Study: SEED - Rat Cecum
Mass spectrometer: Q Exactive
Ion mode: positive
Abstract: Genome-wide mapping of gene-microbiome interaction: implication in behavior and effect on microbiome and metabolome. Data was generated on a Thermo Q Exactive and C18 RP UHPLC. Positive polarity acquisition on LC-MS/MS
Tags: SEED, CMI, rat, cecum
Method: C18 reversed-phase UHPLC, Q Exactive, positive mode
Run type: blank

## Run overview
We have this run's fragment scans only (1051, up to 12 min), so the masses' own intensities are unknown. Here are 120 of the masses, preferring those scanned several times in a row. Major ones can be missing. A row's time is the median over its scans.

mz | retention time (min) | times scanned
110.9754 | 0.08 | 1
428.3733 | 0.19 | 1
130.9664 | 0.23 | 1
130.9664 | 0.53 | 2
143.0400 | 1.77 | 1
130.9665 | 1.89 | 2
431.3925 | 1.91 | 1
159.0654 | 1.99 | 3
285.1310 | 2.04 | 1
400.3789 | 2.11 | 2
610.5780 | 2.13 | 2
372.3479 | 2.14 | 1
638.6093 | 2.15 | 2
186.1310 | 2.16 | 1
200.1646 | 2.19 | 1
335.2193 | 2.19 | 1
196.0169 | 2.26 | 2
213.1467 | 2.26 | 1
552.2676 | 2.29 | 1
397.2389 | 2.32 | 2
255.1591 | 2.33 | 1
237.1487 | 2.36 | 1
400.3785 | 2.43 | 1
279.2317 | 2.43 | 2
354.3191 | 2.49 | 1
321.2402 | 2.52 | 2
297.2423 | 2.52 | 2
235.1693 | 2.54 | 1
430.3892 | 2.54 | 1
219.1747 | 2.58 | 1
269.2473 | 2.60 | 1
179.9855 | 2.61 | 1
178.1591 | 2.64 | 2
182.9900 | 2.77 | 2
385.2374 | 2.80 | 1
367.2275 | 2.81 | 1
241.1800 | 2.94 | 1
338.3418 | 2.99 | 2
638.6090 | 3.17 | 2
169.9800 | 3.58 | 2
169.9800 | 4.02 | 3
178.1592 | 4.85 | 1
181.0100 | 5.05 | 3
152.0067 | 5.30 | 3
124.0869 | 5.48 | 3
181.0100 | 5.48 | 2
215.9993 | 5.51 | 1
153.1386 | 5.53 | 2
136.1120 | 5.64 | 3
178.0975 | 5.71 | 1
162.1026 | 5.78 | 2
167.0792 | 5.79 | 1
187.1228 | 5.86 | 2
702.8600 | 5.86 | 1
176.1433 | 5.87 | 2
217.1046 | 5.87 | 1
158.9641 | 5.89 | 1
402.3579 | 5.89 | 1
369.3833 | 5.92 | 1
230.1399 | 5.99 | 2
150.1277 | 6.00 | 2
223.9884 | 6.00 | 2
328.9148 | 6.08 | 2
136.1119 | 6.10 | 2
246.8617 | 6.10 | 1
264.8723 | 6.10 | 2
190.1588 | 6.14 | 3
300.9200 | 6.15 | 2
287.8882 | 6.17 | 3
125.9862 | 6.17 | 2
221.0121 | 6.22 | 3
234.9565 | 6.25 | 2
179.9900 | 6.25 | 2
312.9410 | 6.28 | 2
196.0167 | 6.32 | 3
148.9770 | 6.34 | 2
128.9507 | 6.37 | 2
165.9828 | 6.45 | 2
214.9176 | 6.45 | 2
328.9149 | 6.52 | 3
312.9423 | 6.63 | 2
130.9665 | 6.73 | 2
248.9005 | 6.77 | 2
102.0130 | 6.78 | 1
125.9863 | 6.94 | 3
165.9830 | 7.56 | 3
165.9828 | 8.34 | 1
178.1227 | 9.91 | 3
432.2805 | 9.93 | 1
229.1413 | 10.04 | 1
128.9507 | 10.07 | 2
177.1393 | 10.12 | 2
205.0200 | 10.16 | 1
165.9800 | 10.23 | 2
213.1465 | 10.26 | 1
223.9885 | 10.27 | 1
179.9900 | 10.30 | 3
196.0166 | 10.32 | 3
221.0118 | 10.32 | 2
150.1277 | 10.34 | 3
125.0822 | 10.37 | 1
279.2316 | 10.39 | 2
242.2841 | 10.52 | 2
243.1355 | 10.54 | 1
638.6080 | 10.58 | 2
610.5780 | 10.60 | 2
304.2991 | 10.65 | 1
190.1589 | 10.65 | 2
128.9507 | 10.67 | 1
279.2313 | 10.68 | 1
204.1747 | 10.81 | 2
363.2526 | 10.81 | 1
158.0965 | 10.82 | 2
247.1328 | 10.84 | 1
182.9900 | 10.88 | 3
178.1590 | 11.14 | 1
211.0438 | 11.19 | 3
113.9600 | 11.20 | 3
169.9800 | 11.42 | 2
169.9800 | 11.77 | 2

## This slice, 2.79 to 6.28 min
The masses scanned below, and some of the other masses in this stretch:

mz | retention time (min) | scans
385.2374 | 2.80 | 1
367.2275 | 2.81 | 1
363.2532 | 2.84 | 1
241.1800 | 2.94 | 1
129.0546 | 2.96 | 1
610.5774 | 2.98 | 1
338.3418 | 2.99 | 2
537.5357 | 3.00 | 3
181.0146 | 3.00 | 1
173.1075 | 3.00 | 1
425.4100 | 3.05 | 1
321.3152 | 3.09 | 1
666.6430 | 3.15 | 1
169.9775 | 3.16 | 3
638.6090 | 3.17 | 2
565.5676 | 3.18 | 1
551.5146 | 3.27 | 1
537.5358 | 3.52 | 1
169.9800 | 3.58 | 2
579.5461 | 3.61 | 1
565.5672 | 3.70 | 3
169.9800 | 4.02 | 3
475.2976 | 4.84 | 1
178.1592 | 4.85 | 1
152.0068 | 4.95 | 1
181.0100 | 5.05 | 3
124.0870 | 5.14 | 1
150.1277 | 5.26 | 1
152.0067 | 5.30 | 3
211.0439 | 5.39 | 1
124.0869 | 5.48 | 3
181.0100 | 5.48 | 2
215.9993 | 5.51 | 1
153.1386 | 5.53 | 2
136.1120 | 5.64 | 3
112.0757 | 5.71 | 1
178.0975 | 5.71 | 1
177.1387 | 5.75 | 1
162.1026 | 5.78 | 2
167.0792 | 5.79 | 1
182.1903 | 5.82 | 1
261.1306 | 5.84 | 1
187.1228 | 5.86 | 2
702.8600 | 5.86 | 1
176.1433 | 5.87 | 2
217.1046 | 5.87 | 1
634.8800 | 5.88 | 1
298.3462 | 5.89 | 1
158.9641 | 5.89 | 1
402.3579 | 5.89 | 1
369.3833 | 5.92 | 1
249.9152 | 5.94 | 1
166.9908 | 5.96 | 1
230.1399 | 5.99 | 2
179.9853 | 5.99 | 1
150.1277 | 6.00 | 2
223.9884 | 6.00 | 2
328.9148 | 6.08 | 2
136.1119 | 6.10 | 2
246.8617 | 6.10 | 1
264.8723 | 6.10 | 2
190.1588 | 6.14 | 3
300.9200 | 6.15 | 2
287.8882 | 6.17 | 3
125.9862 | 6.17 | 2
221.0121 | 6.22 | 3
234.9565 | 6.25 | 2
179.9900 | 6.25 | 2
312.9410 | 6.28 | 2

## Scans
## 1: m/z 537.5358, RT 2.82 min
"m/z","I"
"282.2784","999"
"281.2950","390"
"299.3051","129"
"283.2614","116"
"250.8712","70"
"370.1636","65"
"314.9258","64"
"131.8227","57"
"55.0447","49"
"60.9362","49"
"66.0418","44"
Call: Tentatively N-[2-(hexadecanoylamino)ethyl]hexadecanamide, CCCCCCCCCCCCCCCC(=O)NCCNC(=O)CCCCCCCCCCCCCCC or a related isomer (C34H68N2O2, [M+H]+). (p = 0.53). Class: Fatty Acyls. A better scan would help confirm this.
Peaks:
281.2950 = C18H37N2+
282.2784 = C18H36NO+
299.3051 = C18H39N2O+

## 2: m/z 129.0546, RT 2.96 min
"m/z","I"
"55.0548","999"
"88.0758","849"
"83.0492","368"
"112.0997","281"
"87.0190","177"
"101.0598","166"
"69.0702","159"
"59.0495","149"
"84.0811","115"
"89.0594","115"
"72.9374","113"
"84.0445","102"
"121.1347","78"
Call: Precursor loses CO to 101.0598, CH2O2 to 83.0492, C2H2O3 to 55.0548.

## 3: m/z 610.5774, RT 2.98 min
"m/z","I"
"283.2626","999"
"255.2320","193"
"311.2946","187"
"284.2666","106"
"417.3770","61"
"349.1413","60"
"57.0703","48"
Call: Ion formula probably C38H76NO4+. (p = 0.82).
Candidates for C38H76NO4 [M]+, with the chance of each:
bis(2-hexadecanoyloxyethyl)-dimethylazanium, CCCCCCCCCCCCCCCC(=O)OCC[N+](C)(C)CCOC(=O)CCCCCCCCCCCCCCC 0.20
not listed 0.80
Peaks:
57.0703 = C4H9+
255.2320 = C16H31O2+
283.2626 = C18H35O2+
311.2946 = C20H39O2+

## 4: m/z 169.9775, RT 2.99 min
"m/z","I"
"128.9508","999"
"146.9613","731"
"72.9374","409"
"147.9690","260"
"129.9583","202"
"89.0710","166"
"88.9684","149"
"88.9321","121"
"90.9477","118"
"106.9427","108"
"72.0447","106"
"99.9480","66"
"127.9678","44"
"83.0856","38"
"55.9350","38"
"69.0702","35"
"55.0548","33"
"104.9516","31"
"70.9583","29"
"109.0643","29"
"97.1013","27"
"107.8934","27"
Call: Likely inorganic or metal-containing ion. (p = 0.80)

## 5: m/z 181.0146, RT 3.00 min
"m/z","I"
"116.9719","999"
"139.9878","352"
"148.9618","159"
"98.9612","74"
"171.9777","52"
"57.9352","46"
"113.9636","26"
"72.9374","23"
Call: Likely inorganic or metal-containing ion. (p = 0.80)

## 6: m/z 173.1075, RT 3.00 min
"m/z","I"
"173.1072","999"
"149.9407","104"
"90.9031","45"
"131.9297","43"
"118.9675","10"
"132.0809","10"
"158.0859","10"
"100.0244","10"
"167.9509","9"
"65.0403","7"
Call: Likely inorganic or metal-containing ion. (p = 0.80)

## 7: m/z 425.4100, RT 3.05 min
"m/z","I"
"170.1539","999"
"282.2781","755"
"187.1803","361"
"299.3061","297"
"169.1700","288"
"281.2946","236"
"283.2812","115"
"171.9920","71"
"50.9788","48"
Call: C26H53N2O2+; most likely C26H52N2O2 as [M+H]+. No structure assigned. (p = 0.99).
Candidates for C26H52N2O2 [M+H]+, with the chance of each:
CCCCCCCCCCCCCCCC(=O)NCCNC(=O)CCCCCCC (in silico) 0.20
not listed 0.80
Peaks:
169.1700 = C10H21N2+
170.1539 = C10H20NO+
187.1803 = C10H23N2O+
281.2946 = C18H37N2+
282.2781 = C18H36NO+
299.3061 = C18H39N2O+

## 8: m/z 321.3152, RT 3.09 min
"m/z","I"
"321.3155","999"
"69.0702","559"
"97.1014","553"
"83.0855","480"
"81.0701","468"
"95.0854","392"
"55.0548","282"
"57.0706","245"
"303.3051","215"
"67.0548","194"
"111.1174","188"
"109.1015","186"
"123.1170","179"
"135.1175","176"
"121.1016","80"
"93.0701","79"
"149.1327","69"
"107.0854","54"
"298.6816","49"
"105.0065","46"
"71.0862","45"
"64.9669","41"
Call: Composition C22H41O+; not identified further. (p = 1.00).
Peaks:
55.0548 = C4H7+
57.0706 = C4H9+
67.0548 = C5H7+
69.0702 = C5H9+
71.0862 = C5H11+
81.0701 = C6H9+
83.0855 = C6H11+
93.0701 = C7H9+
95.0854 = C7H11+
97.1014 = C7H13+
107.0854 = C8H11+
109.1015 = C8H13+
111.1174 = C8H15+
121.1016 = C9H13+
123.1170 = C9H15+
135.1175 = C10H15+
149.1327 = C11H17+
303.3051 = C22H39+
321.3155 = precursor

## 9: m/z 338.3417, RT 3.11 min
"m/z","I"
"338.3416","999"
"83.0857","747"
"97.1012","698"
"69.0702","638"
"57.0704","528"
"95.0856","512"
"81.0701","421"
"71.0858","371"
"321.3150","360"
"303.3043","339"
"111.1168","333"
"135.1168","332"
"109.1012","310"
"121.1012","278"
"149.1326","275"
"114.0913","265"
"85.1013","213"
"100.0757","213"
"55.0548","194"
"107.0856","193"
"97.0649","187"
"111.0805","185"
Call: [M+H]+ of FA 22:1 amide, C22H43NO; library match, given at the level the spectrum supports.
Peaks:
55.0548 = C4H7+
57.0704 = C4H9+
69.0702 = C5H9+
71.0858 = C5H11+
81.0701 = C6H9+
83.0857 = C6H11+
85.1013 = C6H13+
95.0856 = C7H11+
97.0649 = C6H9O+
97.1012 = C7H13+
100.0757 = C5H10NO+
107.0856 = C8H11+
109.1012 = C8H13+
111.0805 = C7H11O+
111.1168 = C8H15+
114.0913 = C6H12NO+
121.1012 = C9H13+
135.1168 = C10H15+
149.1326 = C11H17+
303.3043 = C22H39+
321.3150 = C22H41O+
338.3416 = precursor

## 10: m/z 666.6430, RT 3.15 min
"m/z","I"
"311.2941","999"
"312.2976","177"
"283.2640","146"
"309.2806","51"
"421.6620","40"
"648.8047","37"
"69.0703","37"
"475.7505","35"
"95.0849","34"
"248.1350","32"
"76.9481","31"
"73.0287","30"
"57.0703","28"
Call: Ion formula probably C42H84NO4+. (p = 0.64).
Peaks:
283.2640 = C18H35O2+
311.2941 = C20H39O2+

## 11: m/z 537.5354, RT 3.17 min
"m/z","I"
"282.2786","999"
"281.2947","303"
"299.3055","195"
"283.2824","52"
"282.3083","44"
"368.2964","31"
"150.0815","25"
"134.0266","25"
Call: C34H69N2O2+; most likely C34H68N2O2 as [M+H]+. No structure assigned. (p = 0.99). Class: Fatty Acyls.
Candidates for C34H68N2O2 [M+H]+, with the chance of each:
N-[2-(hexadecanoylamino)ethyl]hexadecanamide, CCCCCCCCCCCCCCCC(=O)NCCNC(=O)CCCCCCCCCCCCCCC 0.57
not listed 0.43
Peaks:
281.2947 = C18H37N2+
282.2786 = C18H36NO+
299.3055 = C18H39N2O+

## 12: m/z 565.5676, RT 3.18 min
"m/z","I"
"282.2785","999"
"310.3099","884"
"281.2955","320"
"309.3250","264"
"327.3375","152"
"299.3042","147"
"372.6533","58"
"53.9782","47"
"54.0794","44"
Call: C36H73N2O2+; most likely C36H72N2O2 as [M+H]+. No structure assigned. (p = 0.99).
Candidates for C36H72N2O2 [M+H]+, with the chance of each:
N-[2-(hexadecanoylamino)ethyl]octadecanamide, CCCCCCCCCCCCCCCCCC(=O)NCCNC(=O)CCCCCCCCCCCCCCC 0.56
not listed 0.44
Peaks:
281.2955 = C18H37N2+
282.2785 = C18H36NO+
310.3099 = C20H40NO+
327.3375 = C20H43N2O+

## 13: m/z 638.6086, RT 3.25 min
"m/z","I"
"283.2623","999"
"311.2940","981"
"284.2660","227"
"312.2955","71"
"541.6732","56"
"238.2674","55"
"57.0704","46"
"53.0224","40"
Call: Ion formula probably C40H80NO4+. (p = 0.85).
Peaks:
57.0704 = C4H9+
283.2623 = C18H35O2+
311.2940 = C20H39O2+

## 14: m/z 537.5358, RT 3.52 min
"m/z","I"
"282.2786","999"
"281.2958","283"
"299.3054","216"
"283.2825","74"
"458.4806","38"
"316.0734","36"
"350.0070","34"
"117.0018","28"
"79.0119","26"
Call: C34H69N2O2+; most likely C34H68N2O2 as [M+H]+. No structure assigned. (p = 0.99).
Candidates for C34H68N2O2 [M+H]+, with the chance of each:
N-[2-(hexadecanoylamino)ethyl]hexadecanamide, CCCCCCCCCCCCCCCC(=O)NCCNC(=O)CCCCCCCCCCCCCCC 0.57
not listed 0.43
Peaks:
281.2958 = C18H37N2+
282.2786 = C18H36NO+
299.3054 = C18H39N2O+

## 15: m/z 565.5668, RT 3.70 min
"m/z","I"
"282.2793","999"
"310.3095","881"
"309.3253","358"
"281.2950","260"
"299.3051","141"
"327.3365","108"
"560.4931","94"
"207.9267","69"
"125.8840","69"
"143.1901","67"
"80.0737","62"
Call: C36H73N2O2+; most likely C36H72N2O2 as [M+H]+. No structure assigned. (p = 0.98).
Candidates for C36H72N2O2 [M+H]+, with the chance of each:
N-[2-(hexadecanoylamino)ethyl]octadecanamide, CCCCCCCCCCCCCCCCCC(=O)NCCNC(=O)CCCCCCCCCCCCCCC 0.55
not listed 0.45
Peaks:
281.2950 = C18H37N2+
282.2793 = C18H36NO+
299.3051 = C18H39N2O+
309.3253 = C20H41N2+
310.3095 = C20H40NO+
327.3365 = C20H43N2O+

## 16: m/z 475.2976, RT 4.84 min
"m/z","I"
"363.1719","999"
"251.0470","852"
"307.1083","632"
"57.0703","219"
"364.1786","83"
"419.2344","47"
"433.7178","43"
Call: [M+H]+ of C28H43O4P; best candidate, uncertain: bis(2,4-ditert-butylphenyl) hydrogen phosphate, CC(C)(C)c1ccc(OP(=O)(O)Oc2ccc(C(C)(C)C)cc2C(C)(C)C)c(C(C)(C)C)c1. (p = 0.58).
Candidates for C28H43O4P [M+H]+, with the chance of each:
bis(2,4-ditert-butylphenyl) hydrogen phosphate, CC(C)(C)c1ccc(OP(=O)(O)Oc2ccc(C(C)(C)C)cc2C(C)(C)C)c(C(C)(C)C)c1 0.58
not listed 0.42
Peaks:
57.0703 = C4H9+
251.0470 = C12H12O4P+
307.1083 = C16H20O4P+
363.1719 = C20H28O4P+
419.2344 = C24H36O4P+

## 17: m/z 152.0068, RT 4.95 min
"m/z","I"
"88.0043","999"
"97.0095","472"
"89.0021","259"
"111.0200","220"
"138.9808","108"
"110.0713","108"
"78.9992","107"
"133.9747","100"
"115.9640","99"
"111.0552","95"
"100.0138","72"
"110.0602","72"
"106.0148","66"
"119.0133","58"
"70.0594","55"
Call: No annotation.

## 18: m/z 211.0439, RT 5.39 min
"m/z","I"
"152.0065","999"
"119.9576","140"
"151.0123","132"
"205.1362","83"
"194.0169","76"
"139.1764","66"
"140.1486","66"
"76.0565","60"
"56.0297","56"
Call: Ranked ion formulas (unconfirmed): C6H16BrN2O+ 0.19.

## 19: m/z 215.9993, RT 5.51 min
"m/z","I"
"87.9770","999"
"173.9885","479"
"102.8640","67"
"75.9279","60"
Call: Likely inorganic or metal-containing ion. (p = 0.65)

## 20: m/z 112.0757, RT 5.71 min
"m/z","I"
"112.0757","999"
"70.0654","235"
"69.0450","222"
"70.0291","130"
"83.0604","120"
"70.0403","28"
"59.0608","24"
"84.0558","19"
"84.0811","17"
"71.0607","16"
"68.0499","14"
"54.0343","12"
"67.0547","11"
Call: C6H10NO+; most likely C6H9NO as [M+H]+. No structure assigned.

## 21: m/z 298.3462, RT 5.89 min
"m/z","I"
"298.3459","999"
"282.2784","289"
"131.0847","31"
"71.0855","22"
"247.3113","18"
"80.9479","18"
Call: Ion formula probably C20H44N+.

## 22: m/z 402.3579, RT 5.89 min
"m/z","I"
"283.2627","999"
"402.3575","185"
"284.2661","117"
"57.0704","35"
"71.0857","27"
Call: [M]+ of C23H48NO4; probably 2-hexadecanoyloxyethyl-bis(2-hydroxyethyl)-methylazanium, CCCCCCCCCCCCCCCC(=O)OCC[N+](C)(CCO)CCO or a near isomer. (p = 0.70).
Peaks:
283.2627 = C18H35O2+
402.3575 = precursor

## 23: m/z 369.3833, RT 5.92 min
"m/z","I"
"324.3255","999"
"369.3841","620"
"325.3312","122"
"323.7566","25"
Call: Tentatively Stearamidopropyl dimethylamine, CCCCCCCCCCCCCCCCCC(=O)NCCCN(C)C or a related isomer (C23H48N2O, [M+H]+). (p = 0.52).
Candidates for C23H48N2O [M+H]+, with the chance of each:
Stearamidopropyl dimethylamine, CCCCCCCCCCCCCCCCCC(=O)NCCCN(C)C 0.46
N-[3-(dimethylamino)propyl]-16-methylheptadecanamide, CC(C)CCCCCCCCCCCCCCC(=O)NCCCN(C)C 0.03
not listed 0.51
Peaks:
324.3255 = C21H42NO+
369.3841 = precursor

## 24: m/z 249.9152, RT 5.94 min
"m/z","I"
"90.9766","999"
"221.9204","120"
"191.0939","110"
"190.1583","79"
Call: Likely inorganic or metal-containing ion. A better scan would help confirm this. (p = 0.78)

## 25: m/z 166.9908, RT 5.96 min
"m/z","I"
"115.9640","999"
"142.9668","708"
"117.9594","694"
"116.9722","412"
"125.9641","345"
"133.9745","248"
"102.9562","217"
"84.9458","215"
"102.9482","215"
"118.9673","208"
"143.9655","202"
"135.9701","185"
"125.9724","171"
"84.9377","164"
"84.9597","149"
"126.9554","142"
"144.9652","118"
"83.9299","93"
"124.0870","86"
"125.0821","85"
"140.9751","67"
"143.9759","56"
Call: Likely inorganic or metal-containing ion. (p = 0.80)

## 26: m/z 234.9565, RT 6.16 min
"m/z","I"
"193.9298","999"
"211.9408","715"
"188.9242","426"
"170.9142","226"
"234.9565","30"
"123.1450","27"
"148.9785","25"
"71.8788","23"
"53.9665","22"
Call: Likely inorganic or metal-containing ion. (p = 0.80)

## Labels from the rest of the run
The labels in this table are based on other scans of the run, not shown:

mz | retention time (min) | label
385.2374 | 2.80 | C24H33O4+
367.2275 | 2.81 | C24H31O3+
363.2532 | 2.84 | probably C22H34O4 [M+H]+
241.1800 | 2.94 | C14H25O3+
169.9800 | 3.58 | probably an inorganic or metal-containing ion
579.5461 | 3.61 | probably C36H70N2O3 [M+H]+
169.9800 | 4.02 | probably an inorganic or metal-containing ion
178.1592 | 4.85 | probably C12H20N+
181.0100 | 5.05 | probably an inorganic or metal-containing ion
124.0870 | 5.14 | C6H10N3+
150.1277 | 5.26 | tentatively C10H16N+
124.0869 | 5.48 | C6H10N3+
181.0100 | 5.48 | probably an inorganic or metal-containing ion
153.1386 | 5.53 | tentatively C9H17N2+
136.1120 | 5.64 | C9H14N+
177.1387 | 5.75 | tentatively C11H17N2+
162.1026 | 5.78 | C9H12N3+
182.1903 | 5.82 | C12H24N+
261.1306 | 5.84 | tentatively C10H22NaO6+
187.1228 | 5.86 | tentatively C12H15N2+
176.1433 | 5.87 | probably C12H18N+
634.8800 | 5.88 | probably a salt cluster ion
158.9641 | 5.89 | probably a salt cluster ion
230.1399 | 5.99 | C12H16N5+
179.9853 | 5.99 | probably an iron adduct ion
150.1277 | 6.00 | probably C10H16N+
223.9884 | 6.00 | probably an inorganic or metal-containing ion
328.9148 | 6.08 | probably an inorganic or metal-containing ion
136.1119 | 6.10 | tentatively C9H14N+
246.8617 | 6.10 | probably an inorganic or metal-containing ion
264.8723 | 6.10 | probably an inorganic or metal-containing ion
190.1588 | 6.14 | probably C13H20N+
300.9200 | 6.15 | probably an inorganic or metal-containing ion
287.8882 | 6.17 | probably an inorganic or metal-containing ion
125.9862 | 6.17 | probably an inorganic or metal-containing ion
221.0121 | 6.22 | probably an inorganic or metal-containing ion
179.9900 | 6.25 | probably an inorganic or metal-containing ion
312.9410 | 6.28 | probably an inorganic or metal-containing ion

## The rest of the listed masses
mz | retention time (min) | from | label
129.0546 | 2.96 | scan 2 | unlabelled
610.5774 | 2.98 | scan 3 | tentatively C38H76NO4+
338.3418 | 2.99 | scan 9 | putatively FA 22:1 amide, C22H43NO [M+H]+, usually a lab contaminant
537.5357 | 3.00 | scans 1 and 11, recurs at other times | tentatively N-[2-(hexadecanoylamino)ethyl]hexadecanamide or an isomer, C34H68N2O2 [M+H]+, usually a lab contaminant (perhaps background, or a peak's tail)
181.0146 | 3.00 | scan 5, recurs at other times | probably an inorganic or metal-containing ion (perhaps background, or a peak's tail)
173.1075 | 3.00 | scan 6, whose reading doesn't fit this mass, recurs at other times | unlabelled (perhaps background, or a peak's tail)
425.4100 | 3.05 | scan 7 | probably C26H52N2O2 [M+H]+
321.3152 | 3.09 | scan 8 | C22H41O+
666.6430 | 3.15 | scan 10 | tentatively C42H84NO4+
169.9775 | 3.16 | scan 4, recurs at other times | probably an inorganic or metal-containing ion (perhaps background, or a peak's tail)
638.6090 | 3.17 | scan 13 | tentatively C40H80NO4+
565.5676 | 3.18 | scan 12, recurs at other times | probably C36H72N2O2 [M+H]+ (perhaps background, or a peak's tail)
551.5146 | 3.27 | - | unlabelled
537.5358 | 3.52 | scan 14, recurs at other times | probably C34H68N2O2 [M+H]+ (perhaps background, or a peak's tail)
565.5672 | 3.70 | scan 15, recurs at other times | probably C36H72N2O2 [M+H]+ (perhaps background, or a peak's tail)
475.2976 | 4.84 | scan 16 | tentatively bis(2,4-ditert-butylphenyl) hydrogen phosphate, C28H43O4P [M+H]+, usually a lab contaminant
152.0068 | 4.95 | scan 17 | unlabelled
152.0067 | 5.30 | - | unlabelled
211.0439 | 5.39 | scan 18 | unlabelled
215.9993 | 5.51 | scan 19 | probably an inorganic or metal-containing ion
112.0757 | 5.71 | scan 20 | probably C6H9NO [M+H]+
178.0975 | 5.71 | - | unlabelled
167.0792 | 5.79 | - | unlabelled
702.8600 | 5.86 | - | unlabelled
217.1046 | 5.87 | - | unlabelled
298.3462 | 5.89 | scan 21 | tentatively C20H44N+
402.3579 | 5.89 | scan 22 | likely 2-hexadecanoyloxyethyl-bis(2-hydroxyethyl)-methylazanium or an isomer, C23H48NO4 [M]+, usually a lab contaminant
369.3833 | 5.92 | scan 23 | tentatively Stearamidopropyl dimethylamine or an isomer, C23H48N2O [M+H]+, usually a lab contaminant
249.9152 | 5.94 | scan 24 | probably an inorganic or metal-containing ion
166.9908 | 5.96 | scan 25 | probably an inorganic or metal-containing ion
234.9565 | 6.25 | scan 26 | probably an inorganic or metal-containing ion